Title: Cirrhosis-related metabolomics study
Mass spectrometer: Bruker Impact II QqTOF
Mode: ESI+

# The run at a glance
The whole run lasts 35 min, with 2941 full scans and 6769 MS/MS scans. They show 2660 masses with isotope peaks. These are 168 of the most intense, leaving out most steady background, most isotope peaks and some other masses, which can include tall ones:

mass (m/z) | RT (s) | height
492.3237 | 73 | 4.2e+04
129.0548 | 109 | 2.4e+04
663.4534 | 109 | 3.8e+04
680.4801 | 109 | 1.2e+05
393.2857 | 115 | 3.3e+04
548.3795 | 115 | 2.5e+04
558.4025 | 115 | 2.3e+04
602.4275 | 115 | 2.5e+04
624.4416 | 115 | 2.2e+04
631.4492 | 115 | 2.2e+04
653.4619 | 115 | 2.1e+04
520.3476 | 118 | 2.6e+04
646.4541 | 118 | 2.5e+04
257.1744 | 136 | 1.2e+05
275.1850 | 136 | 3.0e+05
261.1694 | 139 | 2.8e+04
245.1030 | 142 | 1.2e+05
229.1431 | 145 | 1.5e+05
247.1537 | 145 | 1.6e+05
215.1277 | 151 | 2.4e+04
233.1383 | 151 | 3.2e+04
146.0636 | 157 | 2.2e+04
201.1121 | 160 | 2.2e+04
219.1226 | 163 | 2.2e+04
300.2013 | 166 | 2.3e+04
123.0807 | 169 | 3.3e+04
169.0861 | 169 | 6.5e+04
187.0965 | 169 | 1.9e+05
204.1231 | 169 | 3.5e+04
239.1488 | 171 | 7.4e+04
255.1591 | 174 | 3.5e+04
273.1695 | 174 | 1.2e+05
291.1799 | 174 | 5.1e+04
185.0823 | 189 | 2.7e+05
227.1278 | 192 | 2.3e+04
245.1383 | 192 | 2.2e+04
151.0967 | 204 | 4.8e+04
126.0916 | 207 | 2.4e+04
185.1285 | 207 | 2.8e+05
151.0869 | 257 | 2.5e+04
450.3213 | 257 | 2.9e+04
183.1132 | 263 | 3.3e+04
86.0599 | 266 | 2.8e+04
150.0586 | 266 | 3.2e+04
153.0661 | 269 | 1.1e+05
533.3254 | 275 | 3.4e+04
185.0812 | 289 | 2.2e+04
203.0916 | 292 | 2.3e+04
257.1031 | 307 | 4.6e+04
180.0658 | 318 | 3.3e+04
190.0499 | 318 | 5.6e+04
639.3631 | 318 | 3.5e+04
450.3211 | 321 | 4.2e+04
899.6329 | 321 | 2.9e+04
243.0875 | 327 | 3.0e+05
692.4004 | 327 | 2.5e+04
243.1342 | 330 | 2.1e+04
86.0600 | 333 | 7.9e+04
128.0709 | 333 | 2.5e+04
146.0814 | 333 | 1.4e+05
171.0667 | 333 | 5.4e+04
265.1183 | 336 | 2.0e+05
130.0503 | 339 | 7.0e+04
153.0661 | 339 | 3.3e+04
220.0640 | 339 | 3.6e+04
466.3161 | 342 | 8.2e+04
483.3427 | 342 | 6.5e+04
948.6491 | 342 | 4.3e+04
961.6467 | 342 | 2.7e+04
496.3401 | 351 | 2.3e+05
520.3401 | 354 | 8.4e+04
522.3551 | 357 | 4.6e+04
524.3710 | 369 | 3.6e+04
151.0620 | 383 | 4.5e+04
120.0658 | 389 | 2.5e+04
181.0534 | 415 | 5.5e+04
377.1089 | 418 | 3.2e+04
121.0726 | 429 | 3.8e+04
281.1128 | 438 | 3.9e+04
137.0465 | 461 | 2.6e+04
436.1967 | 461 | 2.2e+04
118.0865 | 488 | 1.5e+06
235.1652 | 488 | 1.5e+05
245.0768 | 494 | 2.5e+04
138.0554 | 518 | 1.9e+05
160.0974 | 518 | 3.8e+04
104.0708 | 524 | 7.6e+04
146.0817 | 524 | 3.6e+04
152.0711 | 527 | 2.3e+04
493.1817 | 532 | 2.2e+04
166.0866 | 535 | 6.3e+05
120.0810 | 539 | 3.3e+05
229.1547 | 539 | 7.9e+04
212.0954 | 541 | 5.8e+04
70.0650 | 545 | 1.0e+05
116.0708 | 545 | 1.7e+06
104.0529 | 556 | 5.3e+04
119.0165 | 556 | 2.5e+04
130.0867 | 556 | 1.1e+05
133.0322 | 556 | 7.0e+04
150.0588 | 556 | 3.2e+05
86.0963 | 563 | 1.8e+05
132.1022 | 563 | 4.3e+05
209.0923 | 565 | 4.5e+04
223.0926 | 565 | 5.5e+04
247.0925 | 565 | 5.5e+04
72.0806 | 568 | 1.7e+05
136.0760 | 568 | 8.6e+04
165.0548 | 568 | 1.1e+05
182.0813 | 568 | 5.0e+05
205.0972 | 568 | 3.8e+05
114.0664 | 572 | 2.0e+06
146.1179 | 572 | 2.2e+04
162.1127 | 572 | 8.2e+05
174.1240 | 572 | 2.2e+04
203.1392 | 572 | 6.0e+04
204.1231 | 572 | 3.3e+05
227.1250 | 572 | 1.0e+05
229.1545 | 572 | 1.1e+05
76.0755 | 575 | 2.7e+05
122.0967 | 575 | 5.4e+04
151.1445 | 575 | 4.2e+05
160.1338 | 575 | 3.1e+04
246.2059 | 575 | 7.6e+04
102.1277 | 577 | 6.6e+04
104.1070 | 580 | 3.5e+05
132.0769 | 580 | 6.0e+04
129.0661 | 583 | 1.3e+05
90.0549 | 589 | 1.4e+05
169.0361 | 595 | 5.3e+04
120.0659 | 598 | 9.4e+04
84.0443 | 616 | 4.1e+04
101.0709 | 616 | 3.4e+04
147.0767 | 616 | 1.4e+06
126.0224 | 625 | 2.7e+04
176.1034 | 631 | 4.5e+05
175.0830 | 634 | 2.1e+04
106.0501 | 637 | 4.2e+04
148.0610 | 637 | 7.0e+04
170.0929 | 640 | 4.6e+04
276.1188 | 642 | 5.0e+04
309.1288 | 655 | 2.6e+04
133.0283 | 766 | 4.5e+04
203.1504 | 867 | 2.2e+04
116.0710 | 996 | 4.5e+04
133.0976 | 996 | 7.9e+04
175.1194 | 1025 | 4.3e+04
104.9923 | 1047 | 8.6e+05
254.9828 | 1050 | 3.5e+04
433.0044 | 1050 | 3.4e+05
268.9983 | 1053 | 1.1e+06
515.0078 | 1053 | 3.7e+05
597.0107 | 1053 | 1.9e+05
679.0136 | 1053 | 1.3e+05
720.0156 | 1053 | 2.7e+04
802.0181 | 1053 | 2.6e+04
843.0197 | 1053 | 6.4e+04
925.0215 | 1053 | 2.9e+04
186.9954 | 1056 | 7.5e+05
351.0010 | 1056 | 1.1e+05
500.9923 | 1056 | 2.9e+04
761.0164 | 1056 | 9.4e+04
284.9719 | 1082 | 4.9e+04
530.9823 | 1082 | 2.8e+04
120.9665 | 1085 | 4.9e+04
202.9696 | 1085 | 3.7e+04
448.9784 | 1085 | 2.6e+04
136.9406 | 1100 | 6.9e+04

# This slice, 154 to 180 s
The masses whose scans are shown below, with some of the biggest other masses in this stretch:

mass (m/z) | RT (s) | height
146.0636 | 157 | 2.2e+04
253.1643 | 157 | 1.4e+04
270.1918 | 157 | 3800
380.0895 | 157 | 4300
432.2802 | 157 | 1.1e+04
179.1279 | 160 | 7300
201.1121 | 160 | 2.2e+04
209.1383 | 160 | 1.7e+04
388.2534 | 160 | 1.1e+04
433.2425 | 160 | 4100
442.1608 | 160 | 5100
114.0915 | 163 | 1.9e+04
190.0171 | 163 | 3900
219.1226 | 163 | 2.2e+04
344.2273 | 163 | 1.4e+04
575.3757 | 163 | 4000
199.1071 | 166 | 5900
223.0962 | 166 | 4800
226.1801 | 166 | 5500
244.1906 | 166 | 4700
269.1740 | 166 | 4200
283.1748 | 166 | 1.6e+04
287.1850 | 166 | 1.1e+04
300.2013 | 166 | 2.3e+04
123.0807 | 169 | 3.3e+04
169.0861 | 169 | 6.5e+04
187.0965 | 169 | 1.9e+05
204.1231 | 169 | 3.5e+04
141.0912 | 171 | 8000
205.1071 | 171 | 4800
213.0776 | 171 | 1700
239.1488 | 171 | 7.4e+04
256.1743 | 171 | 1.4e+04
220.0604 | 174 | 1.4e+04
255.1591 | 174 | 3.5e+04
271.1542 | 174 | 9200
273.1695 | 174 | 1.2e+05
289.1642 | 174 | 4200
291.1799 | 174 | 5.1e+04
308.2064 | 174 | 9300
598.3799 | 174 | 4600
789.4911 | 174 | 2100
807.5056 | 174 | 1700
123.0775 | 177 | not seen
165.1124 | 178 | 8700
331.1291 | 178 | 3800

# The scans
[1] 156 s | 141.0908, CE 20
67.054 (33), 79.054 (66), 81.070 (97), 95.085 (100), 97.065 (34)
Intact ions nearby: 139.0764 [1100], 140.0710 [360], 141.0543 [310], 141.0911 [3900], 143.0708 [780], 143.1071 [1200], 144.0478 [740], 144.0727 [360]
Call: Mass differences fit CH2O2 to 95.085, C2H4O2 to 81.070. Ion C8H13O2+, likely [M+H]+ of C8H12O2; structure open. Estimated probability 0.76.

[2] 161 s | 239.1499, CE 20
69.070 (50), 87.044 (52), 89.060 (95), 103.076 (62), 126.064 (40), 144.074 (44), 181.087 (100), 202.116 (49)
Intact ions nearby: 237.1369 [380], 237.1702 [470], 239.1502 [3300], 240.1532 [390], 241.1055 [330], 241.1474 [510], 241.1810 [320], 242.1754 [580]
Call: Ion C10H23O6+, likely [M+H]+ of C10H22O6; structure open. A better scan would help confirm this. Estimated probability 0.80.
Possible structures for C10H22O6 [M+H]+ (probability): 36% pentaethylene glycol, OCCOCCOCCOCCOCCO | 64% something else

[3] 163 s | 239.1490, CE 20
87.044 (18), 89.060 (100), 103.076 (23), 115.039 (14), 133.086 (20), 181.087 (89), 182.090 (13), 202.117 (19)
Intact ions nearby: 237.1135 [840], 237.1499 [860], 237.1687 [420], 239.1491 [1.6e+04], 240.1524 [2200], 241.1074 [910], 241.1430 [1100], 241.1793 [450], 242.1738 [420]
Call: Ion C10H23O6+, likely [M+H]+ of C10H22O6; structure open. Estimated probability 0.86.
Possible structures for C10H22O6 [M+H]+ (probability): 50% pentaethylene glycol, OCCOCCOCCOCCOCCO | 50% something else

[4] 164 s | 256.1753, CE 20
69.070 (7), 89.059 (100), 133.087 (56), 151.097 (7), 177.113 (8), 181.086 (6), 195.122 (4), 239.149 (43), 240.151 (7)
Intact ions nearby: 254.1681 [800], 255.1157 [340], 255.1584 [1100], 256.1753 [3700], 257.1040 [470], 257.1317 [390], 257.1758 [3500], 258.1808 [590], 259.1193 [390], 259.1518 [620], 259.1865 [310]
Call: Appears at about the same time as scan 2, and together they fit one molecule, C10H22O6, as [M+H]+ there and [M+NH4]+ here. Without that clue: Mass differences fit NH3 to 239.149. Low-mass fragments fit 69.070 C5H9+. No formula scored well. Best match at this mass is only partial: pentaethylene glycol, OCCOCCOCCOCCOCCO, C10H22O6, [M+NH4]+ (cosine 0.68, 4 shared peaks).

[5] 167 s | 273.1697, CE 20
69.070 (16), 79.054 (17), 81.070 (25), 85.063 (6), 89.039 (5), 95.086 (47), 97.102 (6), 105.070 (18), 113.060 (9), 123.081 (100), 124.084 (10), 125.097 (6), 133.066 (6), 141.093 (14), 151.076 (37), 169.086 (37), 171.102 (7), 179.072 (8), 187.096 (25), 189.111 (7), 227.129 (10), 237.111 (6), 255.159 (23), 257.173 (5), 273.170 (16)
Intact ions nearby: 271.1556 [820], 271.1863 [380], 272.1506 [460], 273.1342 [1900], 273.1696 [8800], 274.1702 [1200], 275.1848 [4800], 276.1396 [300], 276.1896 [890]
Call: Composition C14H25O5+; not identified further. Estimated probability 0.99.

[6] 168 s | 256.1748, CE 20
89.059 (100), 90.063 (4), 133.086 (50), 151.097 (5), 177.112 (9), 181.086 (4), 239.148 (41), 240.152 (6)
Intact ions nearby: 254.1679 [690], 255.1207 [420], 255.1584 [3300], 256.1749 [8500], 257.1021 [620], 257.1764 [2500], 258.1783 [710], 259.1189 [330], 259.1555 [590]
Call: Elutes with scan 2, and the two masses fit one molecule, C10H22O6, as [M+H]+ there and [M+NH4]+ here. Going by this scan only: Mass differences fit NH3 to 239.148. No formula scored well. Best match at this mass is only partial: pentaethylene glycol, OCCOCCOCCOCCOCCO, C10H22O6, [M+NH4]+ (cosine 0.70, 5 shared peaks).

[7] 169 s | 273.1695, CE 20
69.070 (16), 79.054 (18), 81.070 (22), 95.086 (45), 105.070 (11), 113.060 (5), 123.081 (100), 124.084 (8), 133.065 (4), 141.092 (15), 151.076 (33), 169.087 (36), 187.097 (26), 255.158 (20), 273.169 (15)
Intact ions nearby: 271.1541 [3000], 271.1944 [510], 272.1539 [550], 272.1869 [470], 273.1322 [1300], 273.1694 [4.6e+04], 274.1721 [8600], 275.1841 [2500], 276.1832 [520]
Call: Composition C14H25O5+; not identified further. Estimated probability 0.99.

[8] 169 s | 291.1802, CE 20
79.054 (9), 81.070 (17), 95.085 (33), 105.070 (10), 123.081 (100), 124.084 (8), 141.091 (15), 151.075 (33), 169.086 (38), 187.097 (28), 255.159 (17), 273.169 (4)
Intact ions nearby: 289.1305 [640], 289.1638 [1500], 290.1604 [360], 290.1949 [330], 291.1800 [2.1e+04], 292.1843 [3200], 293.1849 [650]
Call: Ion C14H27O6+, likely [M+H]+ of C14H26O6; structure open. Estimated probability 0.99.

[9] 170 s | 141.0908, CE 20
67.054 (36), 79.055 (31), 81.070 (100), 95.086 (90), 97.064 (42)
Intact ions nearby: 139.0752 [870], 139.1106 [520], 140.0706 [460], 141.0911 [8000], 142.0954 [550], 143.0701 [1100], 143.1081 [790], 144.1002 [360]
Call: Comes out with scan 8, whose fragments include this mass, so it may be a piece formed before the scan. From this scan alone: Mass differences fit CH2O2 to 95.086, C2H4O2 to 81.070. Ion C8H13O2+, likely [M+H]+ of C8H12O2; structure open. Estimated probability 0.76.

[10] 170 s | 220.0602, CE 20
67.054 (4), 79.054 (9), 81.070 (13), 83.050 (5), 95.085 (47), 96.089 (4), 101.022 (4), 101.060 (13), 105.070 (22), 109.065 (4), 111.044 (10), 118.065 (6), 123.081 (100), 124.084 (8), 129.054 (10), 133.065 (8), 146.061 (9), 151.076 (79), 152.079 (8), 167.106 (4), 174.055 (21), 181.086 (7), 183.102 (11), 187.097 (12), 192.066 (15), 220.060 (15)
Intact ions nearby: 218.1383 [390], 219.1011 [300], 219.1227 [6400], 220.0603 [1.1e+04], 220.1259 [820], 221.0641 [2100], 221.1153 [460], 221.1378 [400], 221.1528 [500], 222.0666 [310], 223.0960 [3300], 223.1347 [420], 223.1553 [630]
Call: Mass differences fit CO to 192.066, CH2O2 to 174.055. No formula scored well. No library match.

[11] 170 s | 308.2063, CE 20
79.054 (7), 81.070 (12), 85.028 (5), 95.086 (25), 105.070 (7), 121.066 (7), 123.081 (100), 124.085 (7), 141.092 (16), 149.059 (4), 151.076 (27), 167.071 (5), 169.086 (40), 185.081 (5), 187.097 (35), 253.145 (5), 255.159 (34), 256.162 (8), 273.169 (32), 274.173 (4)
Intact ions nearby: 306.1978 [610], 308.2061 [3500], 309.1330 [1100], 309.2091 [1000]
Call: Elutes with scan 8, and the two masses fit one molecule, C14H26O6, as [M+H]+ there and [M+NH4]+ here. So this ion is probably C14H30NO6+.

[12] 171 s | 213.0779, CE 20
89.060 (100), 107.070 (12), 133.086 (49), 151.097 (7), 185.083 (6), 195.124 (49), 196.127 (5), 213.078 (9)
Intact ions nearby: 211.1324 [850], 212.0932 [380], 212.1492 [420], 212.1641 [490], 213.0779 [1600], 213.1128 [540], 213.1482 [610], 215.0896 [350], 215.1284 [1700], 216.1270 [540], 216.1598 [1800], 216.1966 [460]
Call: Low-mass fragments fit 107.070 C4H11O3+, 89.060 C4H9O2+. No formula scored well. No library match.

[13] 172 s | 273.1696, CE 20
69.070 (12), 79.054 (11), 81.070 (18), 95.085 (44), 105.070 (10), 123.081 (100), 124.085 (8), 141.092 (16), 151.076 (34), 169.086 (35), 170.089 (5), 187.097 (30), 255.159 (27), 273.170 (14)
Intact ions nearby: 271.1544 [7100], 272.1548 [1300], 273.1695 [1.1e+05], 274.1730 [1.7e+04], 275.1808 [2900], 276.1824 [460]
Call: Comes out with scan 8, and the two masses fit one molecule, C14H26O6, as [M+H]+ there and [M+H-H2O]+ here. So this ion is probably C14H25O5+.

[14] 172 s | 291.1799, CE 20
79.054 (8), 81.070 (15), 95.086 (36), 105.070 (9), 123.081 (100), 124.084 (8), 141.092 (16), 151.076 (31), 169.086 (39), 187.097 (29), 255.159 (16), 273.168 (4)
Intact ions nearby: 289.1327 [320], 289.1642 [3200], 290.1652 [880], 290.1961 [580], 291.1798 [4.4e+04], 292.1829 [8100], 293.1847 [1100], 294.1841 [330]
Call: Ion C14H27O6+, likely [M+H]+ of C14H26O6; structure open. Estimated probability 0.99.

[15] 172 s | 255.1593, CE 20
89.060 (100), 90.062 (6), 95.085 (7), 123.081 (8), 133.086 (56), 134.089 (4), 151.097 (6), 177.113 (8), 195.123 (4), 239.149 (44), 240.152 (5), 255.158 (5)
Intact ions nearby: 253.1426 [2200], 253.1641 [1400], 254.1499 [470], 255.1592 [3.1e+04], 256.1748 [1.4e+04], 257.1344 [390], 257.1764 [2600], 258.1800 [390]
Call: Elutes with scan 8, which has this ion among its fragments, so it may be a piece broken off in the ion source. Going by this scan only: Composition C14H23O4+; not identified further. Another ion of the same compound would help confirm this. Estimated probability 0.97.

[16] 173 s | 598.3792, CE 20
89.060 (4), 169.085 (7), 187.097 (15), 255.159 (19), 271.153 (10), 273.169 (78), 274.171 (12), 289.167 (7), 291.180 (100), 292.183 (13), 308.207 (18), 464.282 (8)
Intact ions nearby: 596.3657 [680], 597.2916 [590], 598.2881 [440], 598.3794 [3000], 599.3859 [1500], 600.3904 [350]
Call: Elutes with scan 8, and together they fit one molecule, C14H26O6, as [M+H]+ there and [2M+NH4]+ here. Going by this scan only: Tentative formulas, best first: C28H56NO12+ 0.27. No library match.

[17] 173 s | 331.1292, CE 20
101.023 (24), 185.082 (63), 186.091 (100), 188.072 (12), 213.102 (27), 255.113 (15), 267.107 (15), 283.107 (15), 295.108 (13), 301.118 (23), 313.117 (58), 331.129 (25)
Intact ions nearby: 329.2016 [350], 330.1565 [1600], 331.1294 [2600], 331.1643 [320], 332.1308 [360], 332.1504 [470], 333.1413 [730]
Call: Mass differences fit H2O to 313.117, CH2O to 301.118, 2 H2O to 295.108. Tentative composition C17H19N2O5+. Estimated probability 0.69.

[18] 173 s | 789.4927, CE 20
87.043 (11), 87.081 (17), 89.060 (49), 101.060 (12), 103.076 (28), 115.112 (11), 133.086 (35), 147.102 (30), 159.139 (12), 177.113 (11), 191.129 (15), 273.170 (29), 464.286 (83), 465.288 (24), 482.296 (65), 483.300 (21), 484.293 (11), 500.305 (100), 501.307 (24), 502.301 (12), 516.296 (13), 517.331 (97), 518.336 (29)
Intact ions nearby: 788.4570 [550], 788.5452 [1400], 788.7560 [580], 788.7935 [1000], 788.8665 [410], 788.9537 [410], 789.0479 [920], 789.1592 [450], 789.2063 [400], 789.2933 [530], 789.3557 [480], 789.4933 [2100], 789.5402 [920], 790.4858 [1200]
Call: Low-mass fragments fit 89.060 C4H9O2+, 87.043 C4H7O2+. No formula scored well. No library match. The spectrum may be mixed.

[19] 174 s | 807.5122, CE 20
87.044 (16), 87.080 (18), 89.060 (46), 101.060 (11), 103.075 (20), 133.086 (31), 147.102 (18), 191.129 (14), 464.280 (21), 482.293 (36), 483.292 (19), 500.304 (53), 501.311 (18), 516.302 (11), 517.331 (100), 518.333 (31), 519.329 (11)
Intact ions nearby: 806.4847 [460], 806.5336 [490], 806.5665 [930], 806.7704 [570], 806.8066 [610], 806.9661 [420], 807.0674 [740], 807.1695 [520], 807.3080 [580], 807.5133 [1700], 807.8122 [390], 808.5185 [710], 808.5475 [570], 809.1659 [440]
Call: Low-mass fragments fit 89.060 C4H9O2+, 87.044 C4H7O2+. No formula scored well. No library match. The spectrum may be mixed.

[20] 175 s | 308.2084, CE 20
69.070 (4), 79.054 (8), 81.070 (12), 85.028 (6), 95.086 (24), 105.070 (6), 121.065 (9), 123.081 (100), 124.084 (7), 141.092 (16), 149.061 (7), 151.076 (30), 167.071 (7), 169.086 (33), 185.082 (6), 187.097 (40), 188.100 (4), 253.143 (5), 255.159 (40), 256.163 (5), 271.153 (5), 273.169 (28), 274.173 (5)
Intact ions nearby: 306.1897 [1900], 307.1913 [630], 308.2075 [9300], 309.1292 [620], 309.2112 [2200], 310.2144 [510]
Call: Appears at about the same time as scan 8, and the two masses fit one molecule, C14H26O6, as [M+H]+ there and [M+NH4]+ here. The ion is then C14H30NO6+.

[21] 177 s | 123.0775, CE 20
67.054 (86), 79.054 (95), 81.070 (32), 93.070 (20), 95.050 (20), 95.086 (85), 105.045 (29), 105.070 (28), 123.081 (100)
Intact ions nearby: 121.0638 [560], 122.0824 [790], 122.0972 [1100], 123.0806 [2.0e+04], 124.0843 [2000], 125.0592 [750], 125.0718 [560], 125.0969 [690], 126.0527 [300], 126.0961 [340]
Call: Composition C8H11O+; not identified further. Estimated probability 0.91.

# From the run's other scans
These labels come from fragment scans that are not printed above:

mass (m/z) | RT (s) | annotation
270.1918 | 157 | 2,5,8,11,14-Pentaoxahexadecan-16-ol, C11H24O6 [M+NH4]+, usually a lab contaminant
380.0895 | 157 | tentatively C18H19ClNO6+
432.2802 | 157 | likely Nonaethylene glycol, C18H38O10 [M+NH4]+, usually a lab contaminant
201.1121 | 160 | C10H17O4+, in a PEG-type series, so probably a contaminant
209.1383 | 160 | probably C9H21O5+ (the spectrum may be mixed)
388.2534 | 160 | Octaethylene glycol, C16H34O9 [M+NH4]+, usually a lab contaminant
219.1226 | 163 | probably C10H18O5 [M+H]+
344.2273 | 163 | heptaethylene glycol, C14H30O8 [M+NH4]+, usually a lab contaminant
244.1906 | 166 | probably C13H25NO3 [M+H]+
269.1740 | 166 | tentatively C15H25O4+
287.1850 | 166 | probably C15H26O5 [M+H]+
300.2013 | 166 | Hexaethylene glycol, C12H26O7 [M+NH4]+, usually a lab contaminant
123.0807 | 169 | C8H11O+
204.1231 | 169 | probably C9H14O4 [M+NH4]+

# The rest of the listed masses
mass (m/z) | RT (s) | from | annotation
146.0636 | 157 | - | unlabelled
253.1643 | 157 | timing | probably [M+H]+ of the molecule that gives 270.1918 (2,5,8,11,14-Pentaoxahexadecan-16-ol), usually a lab contaminant
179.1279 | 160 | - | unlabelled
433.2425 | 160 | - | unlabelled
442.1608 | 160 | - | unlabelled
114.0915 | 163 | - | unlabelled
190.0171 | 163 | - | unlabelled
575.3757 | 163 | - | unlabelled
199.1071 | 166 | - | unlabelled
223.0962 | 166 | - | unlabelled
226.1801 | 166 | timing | probably [M+H-H2O]+ of the molecule that gives 244.1906 (C13H25NO3)
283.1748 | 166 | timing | probably [M+H]+ of the molecule that gives 300.2013 (Hexaethylene glycol), usually a lab contaminant
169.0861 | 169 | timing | probably [M+H-H2O]+ of the molecule that gives 204.1231 (C9H14O4)
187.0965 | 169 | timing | probably [M+H]+ of the molecule that gives 204.1231 (C9H14O4)
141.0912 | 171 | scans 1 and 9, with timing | C8H13O2+, probably an in-source fragment of the molecule that gives 291.1799 (C14H26O6)
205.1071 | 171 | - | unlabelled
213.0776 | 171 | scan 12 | unlabelled
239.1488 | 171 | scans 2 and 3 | probably C10H22O6 [M+H]+
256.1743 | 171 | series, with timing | probably [M+NH4]+ of the molecule that gives 239.1488 (C10H22O6)
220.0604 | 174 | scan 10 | unlabelled
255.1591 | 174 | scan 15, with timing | C14H23O4+, probably an in-source fragment of the molecule that gives 291.1799 (C14H26O6)
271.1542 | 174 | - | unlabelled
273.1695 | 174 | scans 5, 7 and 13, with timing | probably [M+H-H2O]+ of the molecule that gives 291.1799 (C14H26O6)
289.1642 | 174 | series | probably a PEG-type polymer or detergent, in a series with steps of C2H4O
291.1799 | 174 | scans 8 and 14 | probably C14H26O6 [M+H]+
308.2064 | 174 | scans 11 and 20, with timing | probably [M+NH4]+ of the molecule that gives 291.1799 (C14H26O6)
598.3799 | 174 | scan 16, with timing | probably [2M+NH4]+ of the molecule that gives 291.1799 (C14H26O6)
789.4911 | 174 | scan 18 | unlabelled
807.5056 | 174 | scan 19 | unlabelled
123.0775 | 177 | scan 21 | C8H11O+ (not in the survey scan, so doubtful)
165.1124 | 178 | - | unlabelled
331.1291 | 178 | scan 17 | tentatively C17H19N2O5+

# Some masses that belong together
- At 157 s, 2 masses probably come from one molecule, 2,5,8,11,14-Pentaoxahexadecan-16-ol (C11H24O6), usually a lab contaminant: 270.1918 [M+NH4]+ and 253.1643 [M+H]+.
- At 166 s, 2 masses probably come from one molecule, Hexaethylene glycol (C12H26O7), usually a lab contaminant: 300.2013 [M+NH4]+ and 283.1748 [M+H]+.
- At 166 s, 2 masses probably come from one molecule, C13H25NO3: 244.1906 [M+H]+ and 226.1801 [M+H-H2O]+.
- At 169 s, 3 masses probably come from one molecule, C9H14O4: 204.1231 [M+NH4]+, 187.0965 [M+H]+ and 169.0861 [M+H-H2O]+.
- At 171 s, 2 masses probably come from one molecule, C10H22O6: 239.1488 [M+H]+ and 256.1743 [M+NH4]+.
- At 174 s, 6 masses probably come from one molecule, C14H26O6: 291.1799 [M+H]+, 308.2064 [M+NH4]+, 273.1695 [M+H-H2O]+, 598.3799 [2M+NH4]+, 141.0912 fragment and 255.1591 fragment.